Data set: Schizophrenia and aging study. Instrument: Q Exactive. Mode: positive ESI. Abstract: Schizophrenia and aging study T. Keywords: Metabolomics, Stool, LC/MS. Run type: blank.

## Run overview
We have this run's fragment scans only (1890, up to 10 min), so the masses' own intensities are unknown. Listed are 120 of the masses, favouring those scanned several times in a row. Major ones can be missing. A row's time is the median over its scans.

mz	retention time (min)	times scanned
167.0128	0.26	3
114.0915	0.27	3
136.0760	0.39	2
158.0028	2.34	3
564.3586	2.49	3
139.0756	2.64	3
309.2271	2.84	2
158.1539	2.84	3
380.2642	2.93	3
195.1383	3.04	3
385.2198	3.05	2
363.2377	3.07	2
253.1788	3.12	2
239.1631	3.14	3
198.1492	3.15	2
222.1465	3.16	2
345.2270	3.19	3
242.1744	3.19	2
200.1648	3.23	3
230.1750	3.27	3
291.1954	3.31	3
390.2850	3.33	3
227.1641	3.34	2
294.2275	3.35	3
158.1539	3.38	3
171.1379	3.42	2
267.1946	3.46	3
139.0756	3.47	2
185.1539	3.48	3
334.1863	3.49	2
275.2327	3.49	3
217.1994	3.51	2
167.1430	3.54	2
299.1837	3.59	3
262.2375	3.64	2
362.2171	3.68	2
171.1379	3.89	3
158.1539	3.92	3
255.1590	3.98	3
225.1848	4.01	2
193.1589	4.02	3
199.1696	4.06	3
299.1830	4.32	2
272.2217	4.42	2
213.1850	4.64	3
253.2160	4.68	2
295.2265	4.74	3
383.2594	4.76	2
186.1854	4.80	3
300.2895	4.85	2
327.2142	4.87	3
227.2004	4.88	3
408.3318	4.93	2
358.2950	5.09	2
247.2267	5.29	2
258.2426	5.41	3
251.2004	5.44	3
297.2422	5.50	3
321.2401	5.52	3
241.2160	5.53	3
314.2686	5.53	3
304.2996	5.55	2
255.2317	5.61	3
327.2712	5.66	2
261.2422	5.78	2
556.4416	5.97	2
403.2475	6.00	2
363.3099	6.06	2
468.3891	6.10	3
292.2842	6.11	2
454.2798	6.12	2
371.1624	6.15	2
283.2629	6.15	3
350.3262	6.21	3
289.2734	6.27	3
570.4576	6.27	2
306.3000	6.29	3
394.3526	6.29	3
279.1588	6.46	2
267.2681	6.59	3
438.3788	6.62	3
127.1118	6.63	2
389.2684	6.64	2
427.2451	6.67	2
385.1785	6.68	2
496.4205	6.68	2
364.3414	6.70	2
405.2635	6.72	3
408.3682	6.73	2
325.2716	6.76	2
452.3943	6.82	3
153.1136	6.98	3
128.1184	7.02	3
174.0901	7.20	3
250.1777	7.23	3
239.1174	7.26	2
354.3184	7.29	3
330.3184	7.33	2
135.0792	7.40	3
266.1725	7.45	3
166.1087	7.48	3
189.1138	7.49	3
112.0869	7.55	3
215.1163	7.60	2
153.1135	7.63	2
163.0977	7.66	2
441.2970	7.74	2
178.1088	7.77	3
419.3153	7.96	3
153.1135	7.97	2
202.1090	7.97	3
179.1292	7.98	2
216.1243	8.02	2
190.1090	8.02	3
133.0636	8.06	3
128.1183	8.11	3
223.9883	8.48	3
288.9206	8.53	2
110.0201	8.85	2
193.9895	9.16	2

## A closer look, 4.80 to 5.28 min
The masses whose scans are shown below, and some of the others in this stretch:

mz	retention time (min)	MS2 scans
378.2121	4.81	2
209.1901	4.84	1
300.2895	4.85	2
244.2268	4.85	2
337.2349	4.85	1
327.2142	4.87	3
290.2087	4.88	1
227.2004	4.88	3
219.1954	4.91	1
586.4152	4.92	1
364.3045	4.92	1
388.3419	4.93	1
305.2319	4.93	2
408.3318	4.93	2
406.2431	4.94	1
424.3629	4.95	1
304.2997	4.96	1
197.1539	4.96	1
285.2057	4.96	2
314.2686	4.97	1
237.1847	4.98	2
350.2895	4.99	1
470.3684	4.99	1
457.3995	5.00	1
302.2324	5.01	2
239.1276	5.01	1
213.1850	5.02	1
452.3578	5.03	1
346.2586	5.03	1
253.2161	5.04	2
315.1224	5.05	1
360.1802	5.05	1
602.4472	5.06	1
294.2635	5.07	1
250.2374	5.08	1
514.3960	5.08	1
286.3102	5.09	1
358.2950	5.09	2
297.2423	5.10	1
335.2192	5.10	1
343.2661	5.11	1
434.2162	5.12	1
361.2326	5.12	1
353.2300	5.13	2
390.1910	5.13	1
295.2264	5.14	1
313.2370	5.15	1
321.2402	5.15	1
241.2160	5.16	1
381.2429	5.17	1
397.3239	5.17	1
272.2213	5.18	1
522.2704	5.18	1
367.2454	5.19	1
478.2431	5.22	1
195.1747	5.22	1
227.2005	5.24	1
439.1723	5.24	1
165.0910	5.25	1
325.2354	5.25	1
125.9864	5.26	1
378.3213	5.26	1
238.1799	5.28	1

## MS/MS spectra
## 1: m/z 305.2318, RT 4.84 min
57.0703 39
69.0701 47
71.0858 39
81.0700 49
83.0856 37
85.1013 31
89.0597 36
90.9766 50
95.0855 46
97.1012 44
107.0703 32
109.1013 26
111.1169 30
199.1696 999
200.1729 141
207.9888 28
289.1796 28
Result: Likely formula C16H32O5 ([M+H]+, ion C16H33O5+).
Ranked candidates for C16H32O5 [M+H]+: 2-[2-(2-hydroxyethoxy)ethoxy]ethyl decanoate, CCCCCCCCCC(=O)OCCOCCOCCO: 0.45; something else: 0.55
Peak formulas, by exact mass: 69.0701: C5H9+; 81.0700: C6H9+; 95.0855: C7H11+; 97.1012: C7H13+; 199.1696: C12H23O2+

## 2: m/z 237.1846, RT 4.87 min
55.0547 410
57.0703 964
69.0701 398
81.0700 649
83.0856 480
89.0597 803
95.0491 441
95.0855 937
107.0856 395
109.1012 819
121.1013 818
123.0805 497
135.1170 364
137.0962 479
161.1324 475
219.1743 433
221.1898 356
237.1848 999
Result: The ion is C15H25O2+.
Peak formulas, by exact mass: 55.0547: C4H7+; 57.0703: C4H9+; 69.0701: C5H9+; 81.0700: C6H9+; 83.0856: C6H11+; 95.0491: C6H7O+; 95.0855: C7H11+; 107.0856: C8H11+; 109.1012: C8H13+; 135.1170: C10H15+; 137.0962: C9H13O+; 161.1324: C12H17+ (loss of C3H8O2); 219.1743: C15H23O+ (loss of H2O); 237.1848: C15H25O2+ precursor

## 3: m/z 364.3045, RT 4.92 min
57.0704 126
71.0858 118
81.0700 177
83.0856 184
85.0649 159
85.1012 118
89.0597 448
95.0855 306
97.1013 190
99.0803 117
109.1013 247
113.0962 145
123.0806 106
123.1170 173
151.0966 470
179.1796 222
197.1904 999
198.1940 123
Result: Likely formula C19H38O5 ([M+NH4]+, ion C19H42NO5+).
Peak formulas, by exact mass: 57.0704: C4H9+; 71.0858: C5H11+; 81.0700: C6H9+; 83.0856: C6H11+; 85.0649: C5H9O+; 85.1012: C6H13+; 95.0855: C7H11+; 97.1013: C7H13+; 99.0803: C6H11O+; 109.1013: C8H13+; 113.0962: C7H13O+; 151.0966: C6H15O4+; 179.1796: C13H23+; 197.1904: C13H25O+

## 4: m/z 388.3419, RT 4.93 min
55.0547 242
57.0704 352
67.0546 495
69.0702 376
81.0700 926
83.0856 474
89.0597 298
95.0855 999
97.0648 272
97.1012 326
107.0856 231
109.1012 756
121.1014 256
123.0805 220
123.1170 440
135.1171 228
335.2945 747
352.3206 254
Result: The ion is C22H46NO4+. Class: Fatty Acyls.
Peak formulas, by exact mass: 55.0547: C4H7+; 57.0704: C4H9+; 67.0546: C5H7+; 69.0702: C5H9+; 81.0700: C6H9+; 83.0856: C6H11+; 95.0855: C7H11+; 97.0648: C6H9O+; 97.1012: C7H13+; 107.0856: C8H11+; 109.1012: C8H13+; 135.1171: C10H15+; 335.2945: C22H39O2+ (loss of 2 H2O + NH3); 352.3206: C22H42NO2+ (loss of 2 H2O)

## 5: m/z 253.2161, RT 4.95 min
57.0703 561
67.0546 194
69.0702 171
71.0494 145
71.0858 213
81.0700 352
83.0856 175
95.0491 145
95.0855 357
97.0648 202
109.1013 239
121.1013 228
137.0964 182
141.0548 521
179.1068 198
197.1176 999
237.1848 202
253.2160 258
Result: The ion is C16H29O2+.
Peak formulas, by exact mass: 57.0703: C4H9+; 67.0546: C5H7+; 69.0702: C5H9+; 71.0494: C4H7O+; 71.0858: C5H11+; 81.0700: C6H9+; 83.0856: C6H11+; 95.0491: C6H7O+; 95.0855: C7H11+; 97.0648: C6H9O+; 109.1013: C8H13+; 137.0964: C9H13O+; 237.1848: C15H25O2+ (loss of CH4); 253.2160: C16H29O2+ precursor

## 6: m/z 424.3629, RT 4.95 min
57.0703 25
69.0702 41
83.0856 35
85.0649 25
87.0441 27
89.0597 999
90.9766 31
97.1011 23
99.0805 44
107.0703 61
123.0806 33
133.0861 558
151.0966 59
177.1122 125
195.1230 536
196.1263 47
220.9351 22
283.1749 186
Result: Likely formula C22H46O6 ([M+NH4]+, ion C22H50NO6+).
Peak formulas, by exact mass: 69.0702: C5H9+; 99.0805: C6H11O+; 107.0703: C4H11O3+; 151.0966: C6H15O4+; 195.1230: C8H19O5+

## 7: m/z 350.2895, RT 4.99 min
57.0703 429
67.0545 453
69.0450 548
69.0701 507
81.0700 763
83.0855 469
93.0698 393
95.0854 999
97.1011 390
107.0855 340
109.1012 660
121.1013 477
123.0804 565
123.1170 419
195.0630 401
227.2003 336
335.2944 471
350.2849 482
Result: Tentative composition C18H40NO5+. Another ion of the same compound would help confirm this.
Peak formulas, by exact mass: 57.0703: C4H9+; 67.0545: C5H7+; 69.0701: C5H9+; 81.0700: C6H9+; 83.0855: C6H11+; 93.0698: C7H9+; 95.0854: C7H11+; 97.1011: C7H13+; 107.0855: C8H11+; 109.1012: C8H13+

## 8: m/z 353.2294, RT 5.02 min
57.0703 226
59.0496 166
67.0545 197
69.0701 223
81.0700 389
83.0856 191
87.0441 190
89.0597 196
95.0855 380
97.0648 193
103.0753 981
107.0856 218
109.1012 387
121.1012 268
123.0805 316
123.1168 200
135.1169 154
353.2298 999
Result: Tentative composition C18H34NaO5+. Another ion of the same compound would help confirm this.
Peak formulas, by exact mass: 57.0703: C4H9+; 59.0496: C3H7O+; 67.0545: C5H7+; 69.0701: C5H9+; 81.0700: C6H9+; 83.0856: C6H11+; 87.0441: C4H7O2+; 95.0855: C7H11+; 97.0648: C6H9O+; 103.0753: C5H11O2+; 107.0856: C8H11+; 109.1012: C8H13+; 135.1169: C10H15+; 353.2298: C18H34NaO5+ precursor

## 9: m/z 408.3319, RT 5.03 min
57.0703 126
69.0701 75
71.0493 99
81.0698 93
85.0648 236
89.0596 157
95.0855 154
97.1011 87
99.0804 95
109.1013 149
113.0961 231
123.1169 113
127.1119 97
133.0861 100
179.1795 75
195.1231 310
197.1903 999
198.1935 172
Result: Likely formula C21H42O6 ([M+NH4]+, ion C21H46NO6+).
Peak formulas, by exact mass: 57.0703: C4H9+; 69.0701: C5H9+; 71.0493: C4H7O+; 81.0698: C6H9+; 85.0648: C5H9O+; 95.0855: C7H11+; 97.1011: C7H13+; 99.0804: C6H11O+; 109.1013: C8H13+; 113.0961: C7H13O+; 127.1119: C8H15O+; 179.1795: C13H23+; 195.1231: C8H19O5+; 197.1903: C13H25O+

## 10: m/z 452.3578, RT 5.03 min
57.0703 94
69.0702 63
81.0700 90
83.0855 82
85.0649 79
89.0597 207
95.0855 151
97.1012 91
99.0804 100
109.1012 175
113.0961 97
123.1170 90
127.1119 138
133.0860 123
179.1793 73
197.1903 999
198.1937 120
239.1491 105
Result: Likely formula C23H46O7 ([M+NH4]+, ion C23H50NO7+).
Peak formulas, by exact mass: 57.0703: C4H9+; 69.0702: C5H9+; 81.0700: C6H9+; 83.0855: C6H11+; 85.0649: C5H9O+; 89.0597: C4H9O2+; 95.0855: C7H11+; 97.1012: C7H13+; 99.0804: C6H11O+; 109.1012: C8H13+; 113.0961: C7H13O+; 127.1119: C8H15O+; 133.0860: C6H13O3+; 179.1793: C13H23+; 197.1903: C13H25O+; 239.1491: C10H23O6+

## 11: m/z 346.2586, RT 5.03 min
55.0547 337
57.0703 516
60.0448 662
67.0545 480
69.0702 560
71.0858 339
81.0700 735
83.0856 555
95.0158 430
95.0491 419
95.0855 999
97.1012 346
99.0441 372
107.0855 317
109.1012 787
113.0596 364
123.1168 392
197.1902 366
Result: Tentative composition C18H36NO5+.
Peak formulas, by exact mass: 55.0547: C4H7+; 57.0703: C4H9+; 67.0545: C5H7+; 69.0702: C5H9+; 71.0858: C5H11+; 81.0700: C6H9+; 83.0856: C6H11+; 95.0491: C6H7O+; 95.0855: C7H11+; 97.1012: C7H13+; 99.0441: C5H7O2+; 107.0855: C8H11+; 109.1012: C8H13+; 113.0596: C6H9O2+; 197.1902: C13H25O+

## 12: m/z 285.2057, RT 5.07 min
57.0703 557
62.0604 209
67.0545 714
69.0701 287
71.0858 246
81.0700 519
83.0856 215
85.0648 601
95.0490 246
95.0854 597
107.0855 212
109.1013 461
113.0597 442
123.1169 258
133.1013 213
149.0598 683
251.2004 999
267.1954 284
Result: Likely formula C16H28O4 ([M+H]+, ion C16H29O4+).
Peak formulas, by exact mass: 57.0703: C4H9+; 67.0545: C5H7+; 69.0701: C5H9+; 71.0858: C5H11+; 81.0700: C6H9+; 83.0856: C6H11+; 85.0648: C5H9O+; 95.0490: C6H7O+; 95.0854: C7H11+; 107.0855: C8H11+; 109.1013: C8H13+; 113.0597: C6H9O2+; 133.1013: C10H13+; 149.0598: C9H9O2+; 267.1954: C16H27O3+ (loss of H2O)

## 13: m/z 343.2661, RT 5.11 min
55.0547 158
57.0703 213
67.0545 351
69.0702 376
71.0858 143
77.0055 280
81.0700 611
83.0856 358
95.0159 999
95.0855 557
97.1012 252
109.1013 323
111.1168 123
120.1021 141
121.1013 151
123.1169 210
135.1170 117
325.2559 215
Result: Tentative composition C20H39O2S+.
Peak formulas, by exact mass: 55.0547: C4H7+; 57.0703: C4H9+; 67.0545: C5H7+; 69.0702: C5H9+; 71.0858: C5H11+; 77.0055: C2H5OS+; 81.0700: C6H9+; 83.0856: C6H11+; 95.0159: C2H7O2S+; 95.0855: C7H11+; 97.1012: C7H13+; 109.1013: C8H13+; 111.1168: C8H15+; 135.1170: C10H15+; 325.2559: C20H37OS+ (loss of H2O)

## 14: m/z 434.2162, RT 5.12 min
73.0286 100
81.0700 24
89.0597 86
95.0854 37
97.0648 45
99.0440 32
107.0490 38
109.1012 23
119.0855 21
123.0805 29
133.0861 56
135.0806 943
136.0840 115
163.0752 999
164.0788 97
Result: Candidate ion formulas, none certain: C23H32NO7+, score 0.25. Low-mass fragments fit 135.0806 C9H11O+, 133.0861 C6H13O3+, 89.0597 C4H9O2+, 73.0286 C3H5O2+.

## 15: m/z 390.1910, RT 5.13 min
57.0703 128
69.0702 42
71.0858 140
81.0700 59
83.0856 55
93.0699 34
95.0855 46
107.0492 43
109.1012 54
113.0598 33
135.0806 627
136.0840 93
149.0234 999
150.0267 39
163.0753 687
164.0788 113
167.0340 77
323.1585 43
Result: Tentative composition C21H28NO6+.
Peak formulas, by exact mass: 57.0703: C4H9+; 69.0702: C5H9+; 71.0858: C5H11+; 81.0700: C6H9+; 83.0856: C6H11+; 95.0855: C7H11+; 107.0492: C7H7O+; 109.1012: C8H13+; 135.0806: C9H11O+; 149.0234: C8H5O3+; 163.0753: C10H11O2+; 167.0340: C8H7O4+

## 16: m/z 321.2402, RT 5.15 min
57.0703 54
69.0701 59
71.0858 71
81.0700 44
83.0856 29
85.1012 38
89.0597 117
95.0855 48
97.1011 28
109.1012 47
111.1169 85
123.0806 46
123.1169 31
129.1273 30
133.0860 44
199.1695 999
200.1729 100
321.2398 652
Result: Likely formula C18H34O3 ([M+Na]+, ion C18H34NaO3+).
Peak formulas, by exact mass: 57.0703: C4H9+; 69.0701: C5H9+; 71.0858: C5H11+; 81.0700: C6H9+; 95.0855: C7H11+; 109.1012: C8H13+; 111.1169: C8H15+; 199.1695: C12H23O2+; 321.2398: C18H34NaO3+ precursor

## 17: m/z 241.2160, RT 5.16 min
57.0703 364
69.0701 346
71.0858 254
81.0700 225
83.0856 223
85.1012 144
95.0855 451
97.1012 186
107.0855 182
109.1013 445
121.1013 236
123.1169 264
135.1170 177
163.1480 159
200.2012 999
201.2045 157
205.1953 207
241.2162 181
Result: The ion is C15H29O2+.
Peak formulas, by exact mass: 57.0703: C4H9+; 69.0701: C5H9+; 71.0858: C5H11+; 81.0700: C6H9+; 83.0856: C6H11+; 85.1012: C6H13+; 95.0855: C7H11+; 97.1012: C7H13+; 107.0855: C8H11+; 109.1013: C8H13+; 163.1480: C12H19+; 205.1953: C15H25+ (loss of 2 H2O); 241.2162: C15H29O2+ precursor

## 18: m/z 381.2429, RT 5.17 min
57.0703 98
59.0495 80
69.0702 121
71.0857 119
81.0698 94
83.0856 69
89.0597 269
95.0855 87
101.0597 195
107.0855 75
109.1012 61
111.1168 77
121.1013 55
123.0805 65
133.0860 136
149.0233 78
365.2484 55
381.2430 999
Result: Low-mass fragments fit 133.0860 C6H13O3+, 111.1168 C8H15+, 109.1012 C8H13+, 107.0855 C8H11+, 101.0597 C5H9O2+, 95.0855 C7H11+, 89.0597 C4H9O2+, 83.0856 C6H11+, 81.0698 C6H9+, 71.0857 C5H11+, 69.0702 C5H9+, 59.0495 C3H7O+, 57.0703 C4H9+. Commonly read as 133.0860 (polyethylene glycol unit), 89.0597 (polyethylene glycol unit), though other structures fit.

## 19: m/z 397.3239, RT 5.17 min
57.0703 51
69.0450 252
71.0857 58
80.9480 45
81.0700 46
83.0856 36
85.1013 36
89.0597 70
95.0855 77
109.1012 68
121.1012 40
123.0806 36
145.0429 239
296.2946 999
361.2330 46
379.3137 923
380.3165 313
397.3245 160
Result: Losses from the precursor: H2O to 379.3137. Low-mass fragments fit 109.1012 C8H13+, 95.0855 C7H11+, 89.0597 C4H9O2+, 71.0857 C5H11+, 69.0450 C3H5N2+, 57.0703 C4H9+.

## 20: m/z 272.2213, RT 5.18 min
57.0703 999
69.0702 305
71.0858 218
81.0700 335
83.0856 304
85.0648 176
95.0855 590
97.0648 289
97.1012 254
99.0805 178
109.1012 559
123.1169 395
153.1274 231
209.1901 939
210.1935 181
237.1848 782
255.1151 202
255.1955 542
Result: Likely formula C15H26O3 ([M+NH4]+, ion C15H30NO3+).
Peak formulas, by exact mass: 57.0703: C4H9+; 69.0702: C5H9+; 71.0858: C5H11+; 81.0700: C6H9+; 83.0856: C6H11+; 85.0648: C5H9O+; 95.0855: C7H11+; 97.0648: C6H9O+; 97.1012: C7H13+; 99.0805: C6H11O+; 109.1012: C8H13+; 153.1274: C10H17O+; 209.1901: C14H25O+ (loss of CH5NO2); 237.1848: C15H25O2+ (loss of H2O + NH3); 255.1955: C15H27O3+ (loss of NH3)

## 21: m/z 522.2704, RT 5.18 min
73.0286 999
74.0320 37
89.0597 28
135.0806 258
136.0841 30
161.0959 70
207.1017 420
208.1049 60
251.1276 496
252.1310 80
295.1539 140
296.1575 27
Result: Low-mass fragments fit 135.0806 C9H11O+, 73.0286 C3H5O2+.

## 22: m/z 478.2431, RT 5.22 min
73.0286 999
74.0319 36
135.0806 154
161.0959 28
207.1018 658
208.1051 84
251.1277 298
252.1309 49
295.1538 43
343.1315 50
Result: Likely formula C25H32O8 ([M+NH4]+, ion C25H36NO8+). Class: Benzene and substituted derivatives.
Peak formulas, by exact mass: 73.0286: C3H5O2+; 135.0806: C9H11O+; 207.1018: C12H15O3+; 251.1277: C14H19O4+; 295.1538: C16H23O5+

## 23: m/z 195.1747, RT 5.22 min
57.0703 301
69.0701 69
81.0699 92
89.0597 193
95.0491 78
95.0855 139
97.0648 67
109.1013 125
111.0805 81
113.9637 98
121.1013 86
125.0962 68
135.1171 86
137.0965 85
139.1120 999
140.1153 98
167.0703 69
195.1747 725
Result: Likely formula C13H22O ([M+H]+, ion C13H23O+).
Peak formulas, by exact mass: 57.0703: C4H9+; 69.0701: C5H9+; 81.0699: C6H9+; 95.0491: C6H7O+; 95.0855: C7H11+; 97.0648: C6H9O+ (loss of C7H14); 109.1013: C8H13+ (loss of C5H10O); 111.0805: C7H11O+ (loss of C6H12); 125.0962: C8H13O+ (loss of C5H10); 135.1171: C10H15+ (loss of C3H8O); 137.0965: C9H13O+ (loss of C4H10); 139.1120: C9H15O+ (loss of C4H8); 195.1747: C13H23O+ precursor

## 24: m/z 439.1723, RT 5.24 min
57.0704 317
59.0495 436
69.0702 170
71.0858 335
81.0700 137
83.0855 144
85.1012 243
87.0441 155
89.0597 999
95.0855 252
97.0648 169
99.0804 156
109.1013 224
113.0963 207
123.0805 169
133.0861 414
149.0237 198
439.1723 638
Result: Candidate ion formulas, none certain: C18H32O10P+, score 0.49; C23H28NaO7+, score 0.27. Low-mass fragments fit 133.0861 C6H13O3+, 113.0963 C7H13O+, 109.1013 C8H13+, 99.0804 C6H11O+, 97.0648 C6H9O+, 95.0855 C7H11+, 89.0597 C4H9O2+, 87.0441 C4H7O2+, 85.1012 C6H13+, 83.0855 C6H11+, 81.0700 C6H9+, 71.0858 C5H11+, 69.0702 C5H9+, 59.0495 C3H7O+, 57.0704 C4H9+. Commonly read as 133.0861 (polyethylene glycol unit), 89.0597 (polyethylene glycol unit), though other structures fit.

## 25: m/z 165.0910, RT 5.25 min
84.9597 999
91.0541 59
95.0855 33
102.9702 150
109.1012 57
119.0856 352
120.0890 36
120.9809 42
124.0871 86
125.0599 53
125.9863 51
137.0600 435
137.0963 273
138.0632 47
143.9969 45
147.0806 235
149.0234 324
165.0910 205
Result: The ion is C10H13O2+.

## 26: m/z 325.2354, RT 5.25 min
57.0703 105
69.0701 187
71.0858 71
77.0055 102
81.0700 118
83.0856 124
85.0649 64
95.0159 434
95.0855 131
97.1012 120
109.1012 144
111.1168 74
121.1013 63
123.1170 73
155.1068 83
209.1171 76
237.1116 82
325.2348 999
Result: Low-mass fragments fit 111.1168 C8H15+, 109.1012 C8H13+, 97.1012 C7H13+, 95.0855 C7H11+, 85.0649 C5H9O+, 83.0856 C6H11+, 81.0700 C6H9+, 71.0858 C5H11+, 69.0701 C5H9+, 57.0703 C4H9+.

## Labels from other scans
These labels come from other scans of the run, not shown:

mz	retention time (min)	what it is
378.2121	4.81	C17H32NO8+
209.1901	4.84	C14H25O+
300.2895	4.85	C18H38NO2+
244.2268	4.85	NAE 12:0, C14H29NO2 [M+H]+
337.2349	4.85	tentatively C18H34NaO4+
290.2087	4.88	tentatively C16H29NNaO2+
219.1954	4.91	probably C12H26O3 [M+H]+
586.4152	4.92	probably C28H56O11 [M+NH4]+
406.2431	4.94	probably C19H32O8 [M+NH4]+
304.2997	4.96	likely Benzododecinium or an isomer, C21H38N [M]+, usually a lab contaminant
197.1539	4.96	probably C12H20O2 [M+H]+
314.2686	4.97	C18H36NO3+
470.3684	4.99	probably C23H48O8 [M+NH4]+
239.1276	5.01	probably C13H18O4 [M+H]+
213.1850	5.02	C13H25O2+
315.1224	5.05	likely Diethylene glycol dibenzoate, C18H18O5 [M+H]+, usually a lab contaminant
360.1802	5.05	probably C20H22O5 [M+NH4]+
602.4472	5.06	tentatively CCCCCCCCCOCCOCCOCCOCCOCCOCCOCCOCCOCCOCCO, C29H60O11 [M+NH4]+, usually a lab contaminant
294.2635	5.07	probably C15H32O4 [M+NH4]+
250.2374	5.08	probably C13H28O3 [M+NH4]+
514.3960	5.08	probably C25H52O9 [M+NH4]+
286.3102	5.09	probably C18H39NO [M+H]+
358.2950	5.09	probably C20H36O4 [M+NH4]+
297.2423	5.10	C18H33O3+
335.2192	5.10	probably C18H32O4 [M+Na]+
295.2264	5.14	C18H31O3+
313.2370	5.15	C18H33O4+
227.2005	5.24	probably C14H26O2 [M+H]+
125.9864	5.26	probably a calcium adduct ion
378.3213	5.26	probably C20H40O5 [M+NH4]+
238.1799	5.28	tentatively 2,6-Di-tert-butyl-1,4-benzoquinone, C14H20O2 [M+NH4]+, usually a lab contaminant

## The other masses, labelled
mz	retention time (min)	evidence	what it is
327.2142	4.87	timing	probably [M+Na]+ of the molecule that gives 305.2319 (C16H32O5)
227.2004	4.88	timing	probably [M+H-NH3]+ of the molecule that gives 244.2268 (NAE 12:0)
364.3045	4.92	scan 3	probably C19H38O5 [M+NH4]+
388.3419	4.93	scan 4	C22H46NO4+
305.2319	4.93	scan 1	probably C16H32O5 [M+H]+
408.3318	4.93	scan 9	probably C21H42O6 [M+NH4]+
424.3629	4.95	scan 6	probably C22H46O6 [M+NH4]+
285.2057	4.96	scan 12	probably C16H28O4 [M+H]+
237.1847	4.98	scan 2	C15H25O2+
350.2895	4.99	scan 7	tentatively C18H40NO5+
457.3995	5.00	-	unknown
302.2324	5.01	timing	probably [M+NH4]+ of the molecule that gives 285.2057 (C16H28O4)
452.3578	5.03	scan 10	probably C23H46O7 [M+NH4]+
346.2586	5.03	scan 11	tentatively C18H36NO5+
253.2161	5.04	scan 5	C16H29O2+
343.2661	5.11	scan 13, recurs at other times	tentatively C20H39O2S+ (perhaps background, or a peak's tail)
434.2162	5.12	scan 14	unknown
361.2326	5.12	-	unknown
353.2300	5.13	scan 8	tentatively C18H34NaO5+
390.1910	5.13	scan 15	tentatively C21H28NO6+
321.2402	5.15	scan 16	probably C18H34O3 [M+Na]+
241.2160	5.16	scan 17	C15H29O2+
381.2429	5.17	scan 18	unknown
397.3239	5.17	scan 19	unknown
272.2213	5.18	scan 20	probably C15H26O3 [M+NH4]+
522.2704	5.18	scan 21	unknown
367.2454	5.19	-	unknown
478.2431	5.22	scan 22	probably C25H32O8 [M+NH4]+
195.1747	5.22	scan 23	probably C13H22O [M+H]+
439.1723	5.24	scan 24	unknown
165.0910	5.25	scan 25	probably C10H13O2+
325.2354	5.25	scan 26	unknown

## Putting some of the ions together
- At 4.85 min, 2 masses probably come from one molecule, NAE 12:0 (C14H29NO2): 244.2268 [M+H]+ and 227.2004 [M+H-NH3]+.
- At 4.93 min, 2 masses probably come from one molecule, C16H32O5: 305.2319 [M+H]+ and 327.2142 [M+Na]+.
- At 4.96 min, 2 masses probably come from one molecule, C16H28O4: 285.2057 [M+H]+ and 302.2324 [M+NH4]+.